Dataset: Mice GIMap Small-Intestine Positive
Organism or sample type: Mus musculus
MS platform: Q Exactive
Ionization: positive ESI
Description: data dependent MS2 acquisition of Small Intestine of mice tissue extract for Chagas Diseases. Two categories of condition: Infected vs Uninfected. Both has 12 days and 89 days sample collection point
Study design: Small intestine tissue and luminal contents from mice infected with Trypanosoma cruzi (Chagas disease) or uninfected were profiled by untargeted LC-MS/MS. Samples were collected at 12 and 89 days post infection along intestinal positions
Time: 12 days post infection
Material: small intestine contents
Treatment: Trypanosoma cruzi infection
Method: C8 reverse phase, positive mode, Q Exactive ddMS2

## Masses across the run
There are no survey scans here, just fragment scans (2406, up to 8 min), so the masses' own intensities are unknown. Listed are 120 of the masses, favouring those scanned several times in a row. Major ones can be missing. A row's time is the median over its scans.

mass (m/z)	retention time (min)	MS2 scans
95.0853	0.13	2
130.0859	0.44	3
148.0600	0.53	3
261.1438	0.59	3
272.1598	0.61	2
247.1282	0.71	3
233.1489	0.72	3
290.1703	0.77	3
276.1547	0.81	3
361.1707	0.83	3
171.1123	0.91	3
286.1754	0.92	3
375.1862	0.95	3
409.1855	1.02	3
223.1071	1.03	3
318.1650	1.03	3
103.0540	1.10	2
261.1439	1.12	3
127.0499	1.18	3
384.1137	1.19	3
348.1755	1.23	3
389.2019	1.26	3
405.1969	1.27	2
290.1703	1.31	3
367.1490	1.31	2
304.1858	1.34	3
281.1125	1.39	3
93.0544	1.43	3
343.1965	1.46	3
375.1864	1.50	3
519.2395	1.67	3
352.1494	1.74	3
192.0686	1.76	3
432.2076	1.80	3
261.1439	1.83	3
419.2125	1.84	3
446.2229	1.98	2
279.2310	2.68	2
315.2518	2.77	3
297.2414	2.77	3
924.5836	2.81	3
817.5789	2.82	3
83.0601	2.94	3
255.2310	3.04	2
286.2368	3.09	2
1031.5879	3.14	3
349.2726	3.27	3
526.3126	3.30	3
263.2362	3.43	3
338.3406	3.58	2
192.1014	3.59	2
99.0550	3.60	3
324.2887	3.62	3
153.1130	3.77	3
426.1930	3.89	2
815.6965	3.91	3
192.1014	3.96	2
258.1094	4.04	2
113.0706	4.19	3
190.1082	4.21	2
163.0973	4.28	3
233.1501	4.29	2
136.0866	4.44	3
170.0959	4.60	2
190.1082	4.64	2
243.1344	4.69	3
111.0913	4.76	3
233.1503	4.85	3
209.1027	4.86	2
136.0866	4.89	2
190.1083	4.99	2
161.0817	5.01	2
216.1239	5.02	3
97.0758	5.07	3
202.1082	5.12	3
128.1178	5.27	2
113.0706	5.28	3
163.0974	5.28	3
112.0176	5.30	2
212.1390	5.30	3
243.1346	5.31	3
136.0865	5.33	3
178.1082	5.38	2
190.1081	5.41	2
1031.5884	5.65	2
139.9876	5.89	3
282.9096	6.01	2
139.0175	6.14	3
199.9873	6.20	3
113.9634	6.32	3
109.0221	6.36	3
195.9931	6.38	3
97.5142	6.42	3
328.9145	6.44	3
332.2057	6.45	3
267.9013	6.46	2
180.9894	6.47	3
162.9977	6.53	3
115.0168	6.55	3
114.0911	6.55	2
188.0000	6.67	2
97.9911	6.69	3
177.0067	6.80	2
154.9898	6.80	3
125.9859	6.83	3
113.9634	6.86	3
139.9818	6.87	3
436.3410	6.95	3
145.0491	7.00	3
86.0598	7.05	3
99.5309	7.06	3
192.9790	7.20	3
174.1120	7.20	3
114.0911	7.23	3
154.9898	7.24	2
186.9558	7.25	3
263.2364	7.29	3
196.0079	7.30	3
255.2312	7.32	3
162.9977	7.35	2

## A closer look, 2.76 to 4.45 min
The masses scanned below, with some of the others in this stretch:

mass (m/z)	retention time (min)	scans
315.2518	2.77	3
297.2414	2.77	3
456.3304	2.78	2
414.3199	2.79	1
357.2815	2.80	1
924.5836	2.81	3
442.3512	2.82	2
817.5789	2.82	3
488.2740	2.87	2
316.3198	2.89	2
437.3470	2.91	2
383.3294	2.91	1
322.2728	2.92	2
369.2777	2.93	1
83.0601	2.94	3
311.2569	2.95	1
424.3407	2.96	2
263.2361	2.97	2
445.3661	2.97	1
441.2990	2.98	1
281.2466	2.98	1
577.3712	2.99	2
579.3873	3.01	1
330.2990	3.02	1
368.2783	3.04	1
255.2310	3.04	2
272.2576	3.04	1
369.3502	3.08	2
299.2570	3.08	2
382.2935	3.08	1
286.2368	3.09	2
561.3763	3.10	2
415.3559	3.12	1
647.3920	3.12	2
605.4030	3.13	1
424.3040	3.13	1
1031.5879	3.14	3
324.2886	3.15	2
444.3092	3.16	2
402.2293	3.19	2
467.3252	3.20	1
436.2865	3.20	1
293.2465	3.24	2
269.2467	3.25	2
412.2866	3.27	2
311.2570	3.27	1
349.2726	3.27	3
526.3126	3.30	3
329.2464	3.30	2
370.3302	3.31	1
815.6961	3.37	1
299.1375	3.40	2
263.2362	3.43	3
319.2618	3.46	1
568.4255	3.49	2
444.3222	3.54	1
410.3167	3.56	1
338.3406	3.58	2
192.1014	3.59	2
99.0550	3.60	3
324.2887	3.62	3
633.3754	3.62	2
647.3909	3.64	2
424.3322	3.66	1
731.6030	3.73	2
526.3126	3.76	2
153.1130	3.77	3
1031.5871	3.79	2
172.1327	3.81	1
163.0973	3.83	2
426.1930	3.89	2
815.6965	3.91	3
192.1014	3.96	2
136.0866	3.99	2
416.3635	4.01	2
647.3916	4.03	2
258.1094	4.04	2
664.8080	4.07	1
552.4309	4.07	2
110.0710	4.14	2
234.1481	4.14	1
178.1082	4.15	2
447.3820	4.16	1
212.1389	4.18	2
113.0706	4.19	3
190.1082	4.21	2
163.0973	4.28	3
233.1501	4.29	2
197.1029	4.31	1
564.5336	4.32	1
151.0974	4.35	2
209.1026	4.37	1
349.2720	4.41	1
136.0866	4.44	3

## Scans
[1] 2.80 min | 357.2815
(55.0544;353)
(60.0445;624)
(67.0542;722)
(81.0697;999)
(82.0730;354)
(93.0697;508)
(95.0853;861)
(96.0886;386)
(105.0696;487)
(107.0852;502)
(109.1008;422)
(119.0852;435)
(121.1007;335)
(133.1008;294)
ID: Ion C20H38NO4+, likely [M+H]+ of C20H37NO4; structure open. What was isolated is the M+1 isotope of that ion.

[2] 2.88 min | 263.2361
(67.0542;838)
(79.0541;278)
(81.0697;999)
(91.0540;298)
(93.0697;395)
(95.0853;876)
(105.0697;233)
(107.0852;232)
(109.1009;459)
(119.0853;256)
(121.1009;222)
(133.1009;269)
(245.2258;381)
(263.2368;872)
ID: Ion formula C18H31O+; adduct and structure open. Likely class: Fatty Acyls.
Assigned peaks:
  m/z 67.0542 C5H7+
  m/z 79.0541 C6H7+
  m/z 81.0697 C6H9+
  m/z 91.0540 C7H7+
  m/z 93.0697 C7H9+
  m/z 95.0853 C7H11+
  m/z 105.0697 C8H9+
  m/z 107.0852 C8H11+
  m/z 109.1009 C8H13+
  m/z 119.0853 C9H11+
  m/z 121.1009 C9H13+
  m/z 133.1009 C10H13+
  m/z 245.2258 C18H29+
  m/z 263.2368 C18H31O+ (precursor)

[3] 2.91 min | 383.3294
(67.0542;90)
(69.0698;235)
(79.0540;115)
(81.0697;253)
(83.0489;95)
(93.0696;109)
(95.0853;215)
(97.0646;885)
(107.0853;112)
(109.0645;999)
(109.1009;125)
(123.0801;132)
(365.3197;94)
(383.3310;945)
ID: Ion formula C27H43O+; adduct and structure open. Likely class: Steroids and steroid derivatives.
Assigned peaks:
  m/z 67.0542 C5H7+
  m/z 69.0698 C5H9+
  m/z 79.0540 C6H7+
  m/z 81.0697 C6H9+
  m/z 83.0489 C5H7O+
  m/z 93.0696 C7H9+
  m/z 95.0853 C7H11+
  m/z 97.0646 C6H9O+
  m/z 107.0853 C8H11+
  m/z 109.0645 C7H9O+
  m/z 109.1009 C8H13+
  m/z 123.0801 C8H11O+
  m/z 365.3197 C27H41+
  m/z 383.3310 C27H43O+ (precursor)

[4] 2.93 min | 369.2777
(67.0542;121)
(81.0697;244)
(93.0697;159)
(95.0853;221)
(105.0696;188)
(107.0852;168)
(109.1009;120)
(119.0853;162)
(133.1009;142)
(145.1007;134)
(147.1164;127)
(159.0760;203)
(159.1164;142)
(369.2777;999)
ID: Ion C25H37O2+, likely [M+H-2H2O]+ of C25H40O4; structure open. Likely class: Steroids and steroid derivatives.
Assigned peaks:
  m/z 67.0542 C5H7+
  m/z 81.0697 C6H9+
  m/z 93.0697 C7H9+
  m/z 95.0853 C7H11+
  m/z 105.0696 C8H9+
  m/z 107.0852 C8H11+
  m/z 109.1009 C8H13+
  m/z 119.0853 C9H11+
  m/z 133.1009 C10H13+
  m/z 145.1007 C11H13+
  m/z 147.1164 C11H15+
  m/z 159.1164 C12H15+
  m/z 369.2777 C25H37O2+ (precursor)

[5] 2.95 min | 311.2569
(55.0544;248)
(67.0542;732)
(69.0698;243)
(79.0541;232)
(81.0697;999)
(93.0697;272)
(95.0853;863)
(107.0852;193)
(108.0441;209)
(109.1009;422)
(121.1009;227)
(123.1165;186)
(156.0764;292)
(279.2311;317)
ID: Ion formula C19H35O3+; adduct and structure open. Likely class: Fatty Acyls.
Assigned peaks:
  m/z 55.0544 C4H7+
  m/z 67.0542 C5H7+
  m/z 69.0698 C5H9+
  m/z 79.0541 C6H7+
  m/z 81.0697 C6H9+
  m/z 93.0697 C7H9+
  m/z 95.0853 C7H11+
  m/z 107.0852 C8H11+
  m/z 109.1009 C8H13+
  m/z 121.1009 C9H13+
  m/z 123.1165 C9H15+
  m/z 279.2311 C18H31O2+

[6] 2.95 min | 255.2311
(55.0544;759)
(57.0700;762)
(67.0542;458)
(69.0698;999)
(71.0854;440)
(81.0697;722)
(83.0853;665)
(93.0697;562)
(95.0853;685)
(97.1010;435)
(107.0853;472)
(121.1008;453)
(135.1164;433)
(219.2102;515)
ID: Ion formula C16H31O2+; adduct and structure open. Likely class: Fatty Acyls.
Assigned peaks:
  m/z 55.0544 C4H7+
  m/z 57.0700 C4H9+
  m/z 67.0542 C5H7+
  m/z 69.0698 C5H9+
  m/z 71.0854 C5H11+
  m/z 81.0697 C6H9+
  m/z 83.0853 C6H11+
  m/z 93.0697 C7H9+
  m/z 95.0853 C7H11+
  m/z 97.1010 C7H13+
  m/z 107.0853 C8H11+
  m/z 121.1008 C9H13+
  m/z 135.1164 C10H15+
  m/z 219.2102 C16H27+

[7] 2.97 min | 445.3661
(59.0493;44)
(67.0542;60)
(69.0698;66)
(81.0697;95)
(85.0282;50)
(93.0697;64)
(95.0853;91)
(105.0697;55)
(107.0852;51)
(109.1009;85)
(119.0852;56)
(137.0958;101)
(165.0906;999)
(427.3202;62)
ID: Ion C29H49O3+, likely [M+H]+ of C29H48O3; structure open. Likely class: Prenol lipids.
Assigned peaks:
  m/z 59.0493 C3H7O+
  m/z 67.0542 C5H7+
  m/z 69.0698 C5H9+
  m/z 81.0697 C6H9+
  m/z 85.0282 C4H5O2+
  m/z 93.0697 C7H9+
  m/z 95.0853 C7H11+
  m/z 105.0697 C8H9+
  m/z 107.0852 C8H11+
  m/z 109.1009 C8H13+
  m/z 119.0852 C9H11+
  m/z 137.0958 C9H13O+
  m/z 165.0906 C10H13O2+
Possible structures for C29H48O3 [M+H]+ (probability):
  CC(C)=CCCC(C)CCCC(C)CCCC(C)(O)CCC1=C(C)C(=O)C(C)=C(C)C1=O (0.11)
  Cc1c(C)c2c(c(C)c1O)CCC(C)(CCCC(C)CCCC(C)CCCC(C)C=O)O2 (in silico) (0.07)
  Cc1c(C)c2c(c(C)c1O)CCC(C)(CCCC(C)CCCC(C)CCCC1(C)CO1)O2 (in silico) (0.03)
  not listed (0.79)

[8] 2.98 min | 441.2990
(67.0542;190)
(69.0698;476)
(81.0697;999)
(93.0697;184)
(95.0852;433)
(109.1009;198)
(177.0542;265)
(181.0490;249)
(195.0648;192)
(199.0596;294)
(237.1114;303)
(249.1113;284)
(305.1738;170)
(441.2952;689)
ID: Candidate ion formulas, none certain: C28H41O4+ 0.88. If C28H41O4+: fragment formulas: 305.1738 C18H25O4+, 249.1113 C14H17O4+, 237.1114 C13H17O4+, 195.0648 C10H11O4+, 181.0490 C9H9O4+, 177.0542 C10H9O3+, 109.1009 C8H13+, 95.0852 C7H11+, 93.0697 C7H9+, 81.0697 C6H9+, 69.0698 C5H9+, 67.0542 C5H7+. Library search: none.

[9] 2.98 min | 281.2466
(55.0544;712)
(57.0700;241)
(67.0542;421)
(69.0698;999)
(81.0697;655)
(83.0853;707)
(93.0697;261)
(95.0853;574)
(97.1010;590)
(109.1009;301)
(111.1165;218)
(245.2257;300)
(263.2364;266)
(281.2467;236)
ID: Ion formula C18H33O2+; adduct and structure open. Likely class: Fatty Acyls.
Assigned peaks:
  m/z 55.0544 C4H7+
  m/z 57.0700 C4H9+
  m/z 67.0542 C5H7+
  m/z 69.0698 C5H9+
  m/z 81.0697 C6H9+
  m/z 83.0853 C6H11+
  m/z 93.0697 C7H9+
  m/z 95.0853 C7H11+
  m/z 97.1010 C7H13+
  m/z 109.1009 C8H13+
  m/z 111.1165 C8H15+
  m/z 245.2257 C18H29+
  m/z 263.2364 C18H31O+
  m/z 281.2467 C18H33O2+ (precursor)

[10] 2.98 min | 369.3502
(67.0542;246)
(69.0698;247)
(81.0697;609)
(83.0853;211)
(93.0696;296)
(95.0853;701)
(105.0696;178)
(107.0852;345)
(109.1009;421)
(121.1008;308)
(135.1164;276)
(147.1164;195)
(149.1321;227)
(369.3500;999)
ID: Ion formula C27H45+; adduct and structure open. Likely class: Steroids and steroid derivatives.
Assigned peaks:
  m/z 67.0542 C5H7+
  m/z 69.0698 C5H9+
  m/z 81.0697 C6H9+
  m/z 83.0853 C6H11+
  m/z 93.0696 C7H9+
  m/z 95.0853 C7H11+
  m/z 105.0696 C8H9+
  m/z 107.0852 C8H11+
  m/z 109.1009 C8H13+
  m/z 121.1008 C9H13+
  m/z 135.1164 C10H15+
  m/z 147.1164 C11H15+
  m/z 149.1321 C11H17+
  m/z 369.3500 C27H45+ (precursor)

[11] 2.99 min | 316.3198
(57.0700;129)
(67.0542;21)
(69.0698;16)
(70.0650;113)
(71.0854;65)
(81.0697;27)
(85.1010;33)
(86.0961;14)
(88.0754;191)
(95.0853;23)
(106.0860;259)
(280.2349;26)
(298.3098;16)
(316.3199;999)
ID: Level 3: related to the [M+H]+ ion of 2,2'-(Tetradecylimino)diethanol, CCCCCCCCCCCCCCN(CCO)CCO, with +CH2 (+14.0157 Da). 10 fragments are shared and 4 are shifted. Formula C19H41NO2, [M+H]+. Likely change: one more CH2 (methylated form or homolog). Treat the relationship as a lead only.
Assigned peaks:
  m/z 57.0700 C4H9+
  m/z 69.0698 C5H9+
  m/z 70.0650 C4H8N+
  m/z 71.0854 C5H11+
  m/z 85.1010 C6H13+
  m/z 86.0961 C5H12N+
  m/z 88.0754 C4H10NO+
  m/z 106.0860 C4H12NO2+
  m/z 298.3098 C19H40NO+
  m/z 316.3199 C19H42NO2+ (precursor)

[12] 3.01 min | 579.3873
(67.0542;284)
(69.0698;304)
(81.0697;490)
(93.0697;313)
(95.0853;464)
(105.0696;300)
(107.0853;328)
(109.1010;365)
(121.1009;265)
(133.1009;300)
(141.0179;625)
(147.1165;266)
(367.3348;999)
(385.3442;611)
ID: Ion formula C33H55O8+; adduct and structure open.
Assigned peaks:
  m/z 67.0542 C5H7+
  m/z 69.0698 C5H9+
  m/z 81.0697 C6H9+
  m/z 93.0697 C7H9+
  m/z 95.0853 C7H11+
  m/z 105.0696 C8H9+
  m/z 107.0853 C8H11+
  m/z 109.1010 C8H13+
  m/z 121.1009 C9H13+
  m/z 133.1009 C10H13+
  m/z 141.0179 C6H5O4+
  m/z 147.1165 C11H15+
  m/z 367.3348 C27H43+
  m/z 385.3442 C27H45O+

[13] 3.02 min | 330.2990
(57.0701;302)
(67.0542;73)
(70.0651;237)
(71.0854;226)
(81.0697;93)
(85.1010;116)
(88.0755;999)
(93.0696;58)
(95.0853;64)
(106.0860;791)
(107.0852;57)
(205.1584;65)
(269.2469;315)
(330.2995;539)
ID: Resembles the [M+H]+ spectrum of Lauryl diethanolamide (CCCCCCCCCCCC(=O)N(CCO)CCO, m/z 288.2533); the precursor differs by +C3H6. (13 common, 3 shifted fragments) So [M+H]+ of C19H39NO3. Probably C3H6 more (longer chain); the site is not known. The formula is firmer than the structure.
Assigned peaks:
  m/z 57.0701 C4H9+
  m/z 67.0542 C5H7+
  m/z 70.0651 C4H8N+
  m/z 71.0854 C5H11+
  m/z 81.0697 C6H9+
  m/z 85.1010 C6H13+
  m/z 88.0755 C4H10NO+
  m/z 95.0853 C7H11+
  m/z 106.0860 C4H12NO2+
  m/z 107.0852 C8H11+
  m/z 269.2469 C17H33O2+
  m/z 330.2995 C19H40NO3+ (precursor)

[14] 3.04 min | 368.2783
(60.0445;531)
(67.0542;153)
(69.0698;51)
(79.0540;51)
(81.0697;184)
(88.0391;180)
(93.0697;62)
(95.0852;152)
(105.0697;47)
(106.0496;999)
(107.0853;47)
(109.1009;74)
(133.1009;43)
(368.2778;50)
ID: Ion formula C21H38NO4+; adduct and structure open. Likely class: Carboxylic acids and derivatives.
Assigned peaks:
  m/z 60.0445 C2H6NO+
  m/z 67.0542 C5H7+
  m/z 69.0698 C5H9+
  m/z 79.0540 C6H7+
  m/z 81.0697 C6H9+
  m/z 88.0391 C3H6NO2+
  m/z 93.0697 C7H9+
  m/z 95.0852 C7H11+
  m/z 105.0697 C8H9+
  m/z 106.0496 C3H8NO3+
  m/z 107.0853 C8H11+
  m/z 109.1009 C8H13+
  m/z 133.1009 C10H13+
  m/z 368.2778 C21H38NO4+ (precursor)

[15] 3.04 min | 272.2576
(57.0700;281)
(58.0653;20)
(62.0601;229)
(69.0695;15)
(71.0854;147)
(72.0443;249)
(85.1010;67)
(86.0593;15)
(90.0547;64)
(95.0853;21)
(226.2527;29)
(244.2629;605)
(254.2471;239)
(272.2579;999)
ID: Ion C16H34NO2+, likely [M+H]+ of C16H33NO2; structure open.
Assigned peaks:
  m/z 57.0700 C4H9+
  m/z 62.0601 C2H8NO+
  m/z 71.0854 C5H11+
  m/z 72.0443 C3H6NO+
  m/z 85.1010 C6H13+
  m/z 90.0547 C3H8NO2+
  m/z 226.2527 C15H32N+
  m/z 244.2629 C15H34NO+
  m/z 254.2471 C16H32NO+
  m/z 272.2579 C16H34NO2+ (precursor)

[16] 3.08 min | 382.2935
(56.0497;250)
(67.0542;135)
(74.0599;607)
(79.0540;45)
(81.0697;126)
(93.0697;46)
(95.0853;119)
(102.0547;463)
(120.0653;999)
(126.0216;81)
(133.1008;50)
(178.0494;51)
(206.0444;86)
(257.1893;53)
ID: Ion formula C22H40NO4+; adduct and structure open.
Assigned peaks:
  m/z 56.0497 C3H6N+
  m/z 67.0542 C5H7+
  m/z 74.0599 C3H8NO+
  m/z 79.0540 C6H7+
  m/z 81.0697 C6H9+
  m/z 93.0697 C7H9+
  m/z 95.0853 C7H11+
  m/z 102.0547 C4H8NO2+
  m/z 120.0653 C4H10NO3+
  m/z 133.1008 C10H13+

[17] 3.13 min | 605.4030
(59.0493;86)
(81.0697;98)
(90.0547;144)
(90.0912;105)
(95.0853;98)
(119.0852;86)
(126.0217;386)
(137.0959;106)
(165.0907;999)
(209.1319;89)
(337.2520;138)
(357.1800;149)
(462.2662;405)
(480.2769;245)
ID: Small ions: 165.0907 C10H13O2+, 137.0959 C9H13O+, 119.0852 C9H11+, 95.0853 C7H11+, 90.0912 C4H12NO+, 90.0547 C3H8NO2+, 81.0697 C6H9+, 59.0493 C3H7O+. No confident formula. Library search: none.

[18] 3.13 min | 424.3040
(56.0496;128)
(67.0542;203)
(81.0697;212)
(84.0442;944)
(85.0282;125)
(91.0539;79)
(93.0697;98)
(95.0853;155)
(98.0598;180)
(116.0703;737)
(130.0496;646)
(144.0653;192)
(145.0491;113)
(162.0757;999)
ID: Ion C24H42NO5+, likely [M+H]+ of C24H41NO5; structure open.
Assigned peaks:
  m/z 56.0496 C3H6N+
  m/z 67.0542 C5H7+
  m/z 81.0697 C6H9+
  m/z 84.0442 C4H6NO+
  m/z 85.0282 C4H5O2+
  m/z 91.0539 C7H7+
  m/z 93.0697 C7H9+
  m/z 95.0853 C7H11+
  m/z 98.0598 C5H8NO+
  m/z 116.0703 C5H10NO2+
  m/z 130.0496 C5H8NO3+
  m/z 144.0653 C6H10NO3+
  m/z 145.0491 C6H9O4+
  m/z 162.0757 C6H12NO4+

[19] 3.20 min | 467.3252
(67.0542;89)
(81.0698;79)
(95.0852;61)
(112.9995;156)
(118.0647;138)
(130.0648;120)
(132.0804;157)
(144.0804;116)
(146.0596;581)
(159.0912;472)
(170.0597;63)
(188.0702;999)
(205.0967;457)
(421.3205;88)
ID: Ion C29H43N2O3+, likely [M+H]+ of C29H42N2O3; structure open. Likely class: Carboxylic acids and derivatives.
Assigned peaks:
  m/z 67.0542 C5H7+
  m/z 81.0698 C6H9+
  m/z 95.0852 C7H11+
  m/z 118.0647 C8H8N+
  m/z 130.0648 C9H8N+
  m/z 132.0804 C9H10N+
  m/z 144.0804 C10H10N+
  m/z 146.0596 C9H8NO+
  m/z 159.0912 C10H11N2+
  m/z 170.0597 C11H8NO+
  m/z 188.0702 C11H10NO2+
  m/z 205.0967 C11H13N2O2+
  m/z 421.3205 C28H41N2O+

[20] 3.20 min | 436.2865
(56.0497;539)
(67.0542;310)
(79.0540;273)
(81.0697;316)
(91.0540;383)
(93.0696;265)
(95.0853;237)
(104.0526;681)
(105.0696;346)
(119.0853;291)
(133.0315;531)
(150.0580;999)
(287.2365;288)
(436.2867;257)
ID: Ion C25H42NO3S+, likely [M+H]+ of C25H41NO3S; structure open. Likely class: Carboxylic acids and derivatives.
Assigned peaks:
  m/z 56.0497 C3H6N+
  m/z 67.0542 C5H7+
  m/z 79.0540 C6H7+
  m/z 81.0697 C6H9+
  m/z 91.0540 C7H7+
  m/z 93.0696 C7H9+
  m/z 95.0853 C7H11+
  m/z 104.0526 C4H10NS+
  m/z 105.0696 C8H9+
  m/z 119.0853 C9H11+
  m/z 133.0315 C5H9O2S+
  m/z 150.0580 C5H12NO2S+
  m/z 287.2365 C20H31O+
  m/z 436.2867 C25H42NO3S+ (precursor)

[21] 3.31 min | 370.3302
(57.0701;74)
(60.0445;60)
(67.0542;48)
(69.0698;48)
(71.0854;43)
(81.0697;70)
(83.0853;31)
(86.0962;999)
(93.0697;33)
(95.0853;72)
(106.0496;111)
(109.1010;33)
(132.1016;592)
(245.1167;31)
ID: Ion C22H44NO3+, likely [M+H]+ of C22H43NO3; structure open. Likely class: Carboxylic acids and derivatives.
Assigned peaks:
  m/z 57.0701 C4H9+
  m/z 60.0445 C2H6NO+
  m/z 67.0542 C5H7+
  m/z 69.0698 C5H9+
  m/z 71.0854 C5H11+
  m/z 81.0697 C6H9+
  m/z 86.0962 C5H12N+
  m/z 95.0853 C7H11+
  m/z 106.0496 C3H8NO3+
  m/z 132.1016 C6H14NO2+

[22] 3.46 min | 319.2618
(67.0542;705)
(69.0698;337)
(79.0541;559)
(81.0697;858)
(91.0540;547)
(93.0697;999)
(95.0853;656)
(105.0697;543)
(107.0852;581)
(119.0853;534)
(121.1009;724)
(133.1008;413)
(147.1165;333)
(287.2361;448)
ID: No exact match. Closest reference: FA 20:3;O ([M+H-H2O]+ 305.2475), shifted by +14.0157 (+CH2). 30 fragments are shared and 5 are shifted. That gives C21H35O2+. Likely change: one more CH2 (methylated form or homolog). The link is tentative.
Assigned peaks:
  m/z 67.0542 C5H7+
  m/z 69.0698 C5H9+
  m/z 79.0541 C6H7+
  m/z 81.0697 C6H9+
  m/z 91.0540 C7H7+
  m/z 93.0697 C7H9+
  m/z 95.0853 C7H11+
  m/z 105.0697 C8H9+
  m/z 107.0852 C8H11+
  m/z 119.0853 C9H11+
  m/z 121.1009 C9H13+
  m/z 133.1008 C10H13+
  m/z 147.1165 C11H15+
  m/z 287.2361 C20H31O+

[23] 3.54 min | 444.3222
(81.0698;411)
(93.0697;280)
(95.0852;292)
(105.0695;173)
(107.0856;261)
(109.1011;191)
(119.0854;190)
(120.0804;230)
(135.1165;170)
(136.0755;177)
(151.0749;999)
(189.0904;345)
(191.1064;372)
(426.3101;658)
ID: Small ions: 136.0755 C8H10NO+, 135.1165 C10H15+, 120.0804 C8H10N+, 119.0854 C9H11+, 109.1011 C8H13+, 107.0856 C8H11+, 105.0695 C8H9+, 95.0852 C7H11+, 93.0697 C7H9+, 81.0698 C6H9+. Candidate ion formulas, none certain: C26H42N3O3+ 0.19. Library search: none.

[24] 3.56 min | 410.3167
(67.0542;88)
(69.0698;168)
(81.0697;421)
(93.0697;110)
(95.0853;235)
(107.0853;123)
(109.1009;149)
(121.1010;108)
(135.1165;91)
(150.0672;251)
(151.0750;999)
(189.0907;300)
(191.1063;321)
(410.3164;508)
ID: The ion is best explained as C28H42O2+.
Assigned peaks:
  m/z 67.0542 C5H7+
  m/z 69.0698 C5H9+
  m/z 81.0697 C6H9+
  m/z 93.0697 C7H9+
  m/z 95.0853 C7H11+
  m/z 107.0853 C8H11+
  m/z 109.1009 C8H13+
  m/z 121.1010 C9H13+
  m/z 135.1165 C10H15+
  m/z 150.0672 C9H10O2+•
  m/z 151.0750 C9H11O2+
  m/z 189.0907 C12H13O2+
  m/z 191.1063 C12H15O2+
  m/z 410.3164 C28H42O2+ (precursor)

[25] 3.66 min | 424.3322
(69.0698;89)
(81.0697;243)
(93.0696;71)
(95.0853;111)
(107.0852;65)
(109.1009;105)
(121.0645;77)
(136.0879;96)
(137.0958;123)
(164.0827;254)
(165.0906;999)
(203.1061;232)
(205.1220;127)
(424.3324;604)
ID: The ion is best explained as C29H44O2+.
Assigned peaks:
  m/z 69.0698 C5H9+
  m/z 81.0697 C6H9+
  m/z 93.0696 C7H9+
  m/z 95.0853 C7H11+
  m/z 107.0852 C8H11+
  m/z 109.1009 C8H13+
  m/z 121.0645 C8H9O+
  m/z 137.0958 C9H13O+
  m/z 164.0827 C10H12O2+•
  m/z 165.0906 C10H13O2+
  m/z 203.1061 C13H15O2+
  m/z 205.1220 C13H17O2+
  m/z 424.3324 C29H44O2+ (precursor)

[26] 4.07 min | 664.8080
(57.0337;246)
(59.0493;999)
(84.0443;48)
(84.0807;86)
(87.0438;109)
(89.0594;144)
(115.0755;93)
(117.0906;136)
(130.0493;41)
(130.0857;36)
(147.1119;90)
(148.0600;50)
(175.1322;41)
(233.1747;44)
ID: Small ions: 148.0600 C5H10NO4+, 117.0906 C6H13O2+, 115.0755 C6H11O2+, 89.0594 C4H9O2+, 87.0438 C4H7O2+, 84.0807 C5H10N+, 59.0493 C3H7O+, 57.0337 C3H5O+. No confident formula. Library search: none.

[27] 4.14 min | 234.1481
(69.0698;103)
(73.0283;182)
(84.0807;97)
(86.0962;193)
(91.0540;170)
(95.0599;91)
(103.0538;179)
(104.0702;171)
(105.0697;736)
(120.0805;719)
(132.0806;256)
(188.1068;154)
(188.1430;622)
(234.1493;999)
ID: Ion formula C14H20NO2+; adduct and structure open.
Assigned peaks:
  m/z 69.0698 C5H9+
  m/z 73.0283 C3H5O2+
  m/z 84.0807 C5H10N+
  m/z 86.0962 C5H12N+
  m/z 91.0540 C7H7+
  m/z 103.0538 C8H7+
  m/z 104.0702 C4H10NO2+
  m/z 105.0697 C8H9+
  m/z 120.0805 C8H10N+
  m/z 132.0806 C9H10N+
  m/z 188.1068 C12H14NO+
  m/z 188.1430 C13H18N+
  m/z 234.1493 C14H20NO2+ (precursor)

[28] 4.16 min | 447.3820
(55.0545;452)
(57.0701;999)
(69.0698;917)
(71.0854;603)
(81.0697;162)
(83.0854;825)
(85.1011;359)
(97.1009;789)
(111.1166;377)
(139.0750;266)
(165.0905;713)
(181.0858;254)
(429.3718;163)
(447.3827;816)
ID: Ion C29H51O3+, likely [M+H]+ of C29H50O3; structure open. Likely class: Prenol lipids.
Assigned peaks:
  m/z 55.0545 C4H7+
  m/z 57.0701 C4H9+
  m/z 69.0698 C5H9+
  m/z 71.0854 C5H11+
  m/z 81.0697 C6H9+
  m/z 83.0854 C6H11+
  m/z 85.1011 C6H13+
  m/z 97.1009 C7H13+
  m/z 111.1166 C8H15+
  m/z 139.0750 C8H11O2+
  m/z 165.0905 C10H13O2+
  m/z 181.0858 C10H13O3+
  m/z 429.3718 C29H49O2+
  m/z 447.3827 C29H51O3+ (precursor)

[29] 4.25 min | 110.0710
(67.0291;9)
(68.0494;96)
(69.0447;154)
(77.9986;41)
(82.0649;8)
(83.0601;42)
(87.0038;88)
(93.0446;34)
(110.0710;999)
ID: Ion formula C5H8N3+; adduct and structure open.
Assigned peaks:
  m/z 67.0291 C3H3N2+
  m/z 68.0494 C4H6N+
  m/z 69.0447 C3H5N2+
  m/z 83.0601 C4H7N2+
  m/z 93.0446 C5H5N2+
  m/z 110.0710 C5H8N3+ (precursor)

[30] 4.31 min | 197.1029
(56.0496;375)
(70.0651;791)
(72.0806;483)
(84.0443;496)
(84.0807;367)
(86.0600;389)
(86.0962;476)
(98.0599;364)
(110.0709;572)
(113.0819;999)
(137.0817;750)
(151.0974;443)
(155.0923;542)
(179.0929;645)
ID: Best ion formula, uncertain: C8H13N4O2+.
Assigned peaks:
  m/z 56.0496 C3H6N+
  m/z 70.0651 C4H8N+
  m/z 72.0806 C4H10N+
  m/z 84.0443 C4H6NO+
  m/z 84.0807 C5H10N+
  m/z 86.0600 C4H8NO+
  m/z 86.0962 C5H12N+
  m/z 98.0599 C5H8NO+
  m/z 110.0709 C5H8N3+
  m/z 113.0819 C4H9N4+
  m/z 137.0817 C6H9N4+
  m/z 151.0974 C7H11N4+
  m/z 155.0923 C6H11N4O+
  m/z 179.0929 C8H11N4O+

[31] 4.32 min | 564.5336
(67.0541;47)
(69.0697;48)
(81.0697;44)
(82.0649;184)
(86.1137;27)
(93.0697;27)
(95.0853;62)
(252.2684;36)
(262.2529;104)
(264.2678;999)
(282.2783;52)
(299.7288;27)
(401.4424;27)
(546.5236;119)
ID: Level 3: Cer 18:1;O2/18:1 | C36H69NO3 | [M+H]+. Double-bond positions are not determined.
Assigned peaks:
  m/z 67.0541 C5H7+
  m/z 69.0697 C5H9+
  m/z 81.0697 C6H9+
  m/z 82.0649 C5H8N+
  m/z 95.0853 C7H11+
  m/z 262.2529 C18H32N+
  m/z 264.2678 C18H34N+
  m/z 282.2783 C18H36NO+
  m/z 546.5236 C36H68NO2+

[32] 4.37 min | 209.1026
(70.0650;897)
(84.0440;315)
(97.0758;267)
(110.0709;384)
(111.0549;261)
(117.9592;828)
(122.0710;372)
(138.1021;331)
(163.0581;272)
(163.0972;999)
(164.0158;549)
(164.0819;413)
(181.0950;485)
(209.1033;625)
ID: Ion formula C9H13N4O2+; adduct and structure open.
Assigned peaks:
  m/z 70.0650 C4H8N+
  m/z 84.0440 C4H6NO+
  m/z 97.0758 C5H9N2+
  m/z 110.0709 C5H8N3+
  m/z 111.0549 C5H7N2O+
  m/z 122.0710 C6H8N3+
  m/z 138.1021 C7H12N3+
  m/z 163.0972 C8H11N4+
  m/z 164.0819 C8H10N3O+
  m/z 209.1033 C9H13N4O2+ (precursor)
Possible structures for C9H14N4O3 [M+H-H2O]+ (probability):
  Carnosine, NCCC(=O)NC(Cc1cnc[nH]1)C(=O)O (0.22)
  not listed (0.78)

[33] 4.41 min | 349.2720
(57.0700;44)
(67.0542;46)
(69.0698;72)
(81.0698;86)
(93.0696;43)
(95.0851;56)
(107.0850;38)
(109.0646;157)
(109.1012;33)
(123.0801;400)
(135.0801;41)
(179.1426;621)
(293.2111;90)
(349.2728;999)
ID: Ion formula C22H37O3+; adduct and structure open. Likely class: Fatty Acyls.
Assigned peaks:
  m/z 57.0700 C4H9+
  m/z 67.0542 C5H7+
  m/z 69.0698 C5H9+
  m/z 81.0698 C6H9+
  m/z 93.0696 C7H9+
  m/z 95.0851 C7H11+
  m/z 107.0850 C8H11+
  m/z 109.0646 C7H9O+
  m/z 109.1012 C8H13+
  m/z 123.0801 C8H11O+
  m/z 135.0801 C9H11O+
  m/z 179.1426 C12H19O+
  m/z 293.2111 C18H29O3+
  m/z 349.2728 C22H37O3+ (precursor)

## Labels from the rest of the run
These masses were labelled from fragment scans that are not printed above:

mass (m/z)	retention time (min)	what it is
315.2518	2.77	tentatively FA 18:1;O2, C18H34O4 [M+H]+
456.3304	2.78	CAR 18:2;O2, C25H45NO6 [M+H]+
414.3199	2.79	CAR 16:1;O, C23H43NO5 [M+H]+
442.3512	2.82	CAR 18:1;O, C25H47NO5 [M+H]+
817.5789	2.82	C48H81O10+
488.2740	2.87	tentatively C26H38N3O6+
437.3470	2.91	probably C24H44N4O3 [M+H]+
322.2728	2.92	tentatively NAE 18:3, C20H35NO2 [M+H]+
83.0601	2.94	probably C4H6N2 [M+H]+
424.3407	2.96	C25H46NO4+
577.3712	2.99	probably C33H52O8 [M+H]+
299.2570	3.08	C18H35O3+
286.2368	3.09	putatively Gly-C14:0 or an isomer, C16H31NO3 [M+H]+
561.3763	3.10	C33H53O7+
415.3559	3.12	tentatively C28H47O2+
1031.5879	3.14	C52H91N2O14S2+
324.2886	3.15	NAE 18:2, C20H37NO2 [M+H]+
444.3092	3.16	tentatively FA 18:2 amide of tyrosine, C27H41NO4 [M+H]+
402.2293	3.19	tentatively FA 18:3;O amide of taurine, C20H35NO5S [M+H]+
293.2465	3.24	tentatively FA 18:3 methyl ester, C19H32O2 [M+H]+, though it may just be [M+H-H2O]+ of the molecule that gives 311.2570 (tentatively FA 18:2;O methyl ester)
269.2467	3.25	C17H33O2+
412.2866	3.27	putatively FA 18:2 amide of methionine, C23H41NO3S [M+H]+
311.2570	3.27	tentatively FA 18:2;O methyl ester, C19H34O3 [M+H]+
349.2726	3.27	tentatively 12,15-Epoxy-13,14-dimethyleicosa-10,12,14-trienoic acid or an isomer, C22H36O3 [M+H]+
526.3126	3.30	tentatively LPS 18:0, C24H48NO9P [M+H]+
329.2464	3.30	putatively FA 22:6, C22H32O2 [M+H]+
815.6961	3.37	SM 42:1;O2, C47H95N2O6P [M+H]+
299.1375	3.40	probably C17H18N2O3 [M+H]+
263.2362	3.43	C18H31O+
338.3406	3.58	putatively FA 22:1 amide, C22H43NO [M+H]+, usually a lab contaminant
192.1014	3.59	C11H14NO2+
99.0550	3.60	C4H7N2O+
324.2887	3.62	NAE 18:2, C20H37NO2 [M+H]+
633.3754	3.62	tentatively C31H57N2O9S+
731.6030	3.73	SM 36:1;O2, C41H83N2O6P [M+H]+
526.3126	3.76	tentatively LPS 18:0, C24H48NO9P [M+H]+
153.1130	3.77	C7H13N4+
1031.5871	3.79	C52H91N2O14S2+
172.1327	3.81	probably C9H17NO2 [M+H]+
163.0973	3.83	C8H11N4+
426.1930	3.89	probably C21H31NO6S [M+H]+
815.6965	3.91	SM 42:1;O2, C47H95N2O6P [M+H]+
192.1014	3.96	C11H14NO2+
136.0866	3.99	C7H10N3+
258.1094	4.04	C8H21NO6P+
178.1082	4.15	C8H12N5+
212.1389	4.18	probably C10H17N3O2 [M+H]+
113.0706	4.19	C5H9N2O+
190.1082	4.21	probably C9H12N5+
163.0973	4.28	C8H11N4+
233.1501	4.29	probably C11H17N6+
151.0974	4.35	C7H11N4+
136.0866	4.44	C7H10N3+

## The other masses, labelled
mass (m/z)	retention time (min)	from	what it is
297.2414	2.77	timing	probably [M+H-H2O]+ of the molecule that gives 315.2518 (tentatively FA 18:1;O2)
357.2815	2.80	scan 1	perhaps an isotope peak of C20H38NO4+
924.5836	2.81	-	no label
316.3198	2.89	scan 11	probably C19H41NO2 [M+H]+
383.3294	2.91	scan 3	C27H43O+
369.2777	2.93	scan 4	probably C25H40O4 [M+H-2H2O]+
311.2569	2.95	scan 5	C19H35O3+
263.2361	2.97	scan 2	C18H31O+
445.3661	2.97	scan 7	probably C29H48O3 [M+H]+
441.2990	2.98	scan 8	no label
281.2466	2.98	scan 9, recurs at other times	C18H33O2+ (perhaps background, or a peak's tail)
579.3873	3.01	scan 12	C33H55O8+
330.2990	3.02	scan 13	probably C19H39NO3 [M+H]+
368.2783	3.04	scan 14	C21H38NO4+
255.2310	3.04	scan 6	C16H31O2+
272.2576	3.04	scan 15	probably C16H33NO2 [M+H]+
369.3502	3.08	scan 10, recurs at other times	C27H45+ (perhaps background, or a peak's tail)
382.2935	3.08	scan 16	C22H40NO4+
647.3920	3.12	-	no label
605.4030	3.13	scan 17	no label
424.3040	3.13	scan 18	probably C24H41NO5 [M+H]+
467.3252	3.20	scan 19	probably C29H42N2O3 [M+H]+
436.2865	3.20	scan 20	probably C25H41NO3S [M+H]+
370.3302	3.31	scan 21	probably C22H43NO3 [M+H]+
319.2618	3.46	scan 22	C21H35O2+
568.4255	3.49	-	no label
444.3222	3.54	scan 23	no label
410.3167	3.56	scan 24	C28H42O2+
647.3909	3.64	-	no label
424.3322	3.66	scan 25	C29H44O2+
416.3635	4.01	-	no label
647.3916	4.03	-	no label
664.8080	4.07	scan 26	no label
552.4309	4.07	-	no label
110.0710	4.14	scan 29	C5H8N3+
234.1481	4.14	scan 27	C14H20NO2+
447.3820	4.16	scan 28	probably C29H50O3 [M+H]+
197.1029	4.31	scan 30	tentatively C8H13N4O2+
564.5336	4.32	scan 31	Cer 18:1;O2/18:1, C36H69NO3 [M+H]+
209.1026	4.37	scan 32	C9H13N4O2+
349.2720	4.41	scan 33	C22H37O3+

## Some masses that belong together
- At 2.77 min, 2 masses probably come from one molecule, tentatively FA 18:1;O2 (C18H34O4): 315.2518 [M+H]+ and 297.2414 [M+H-H2O]+.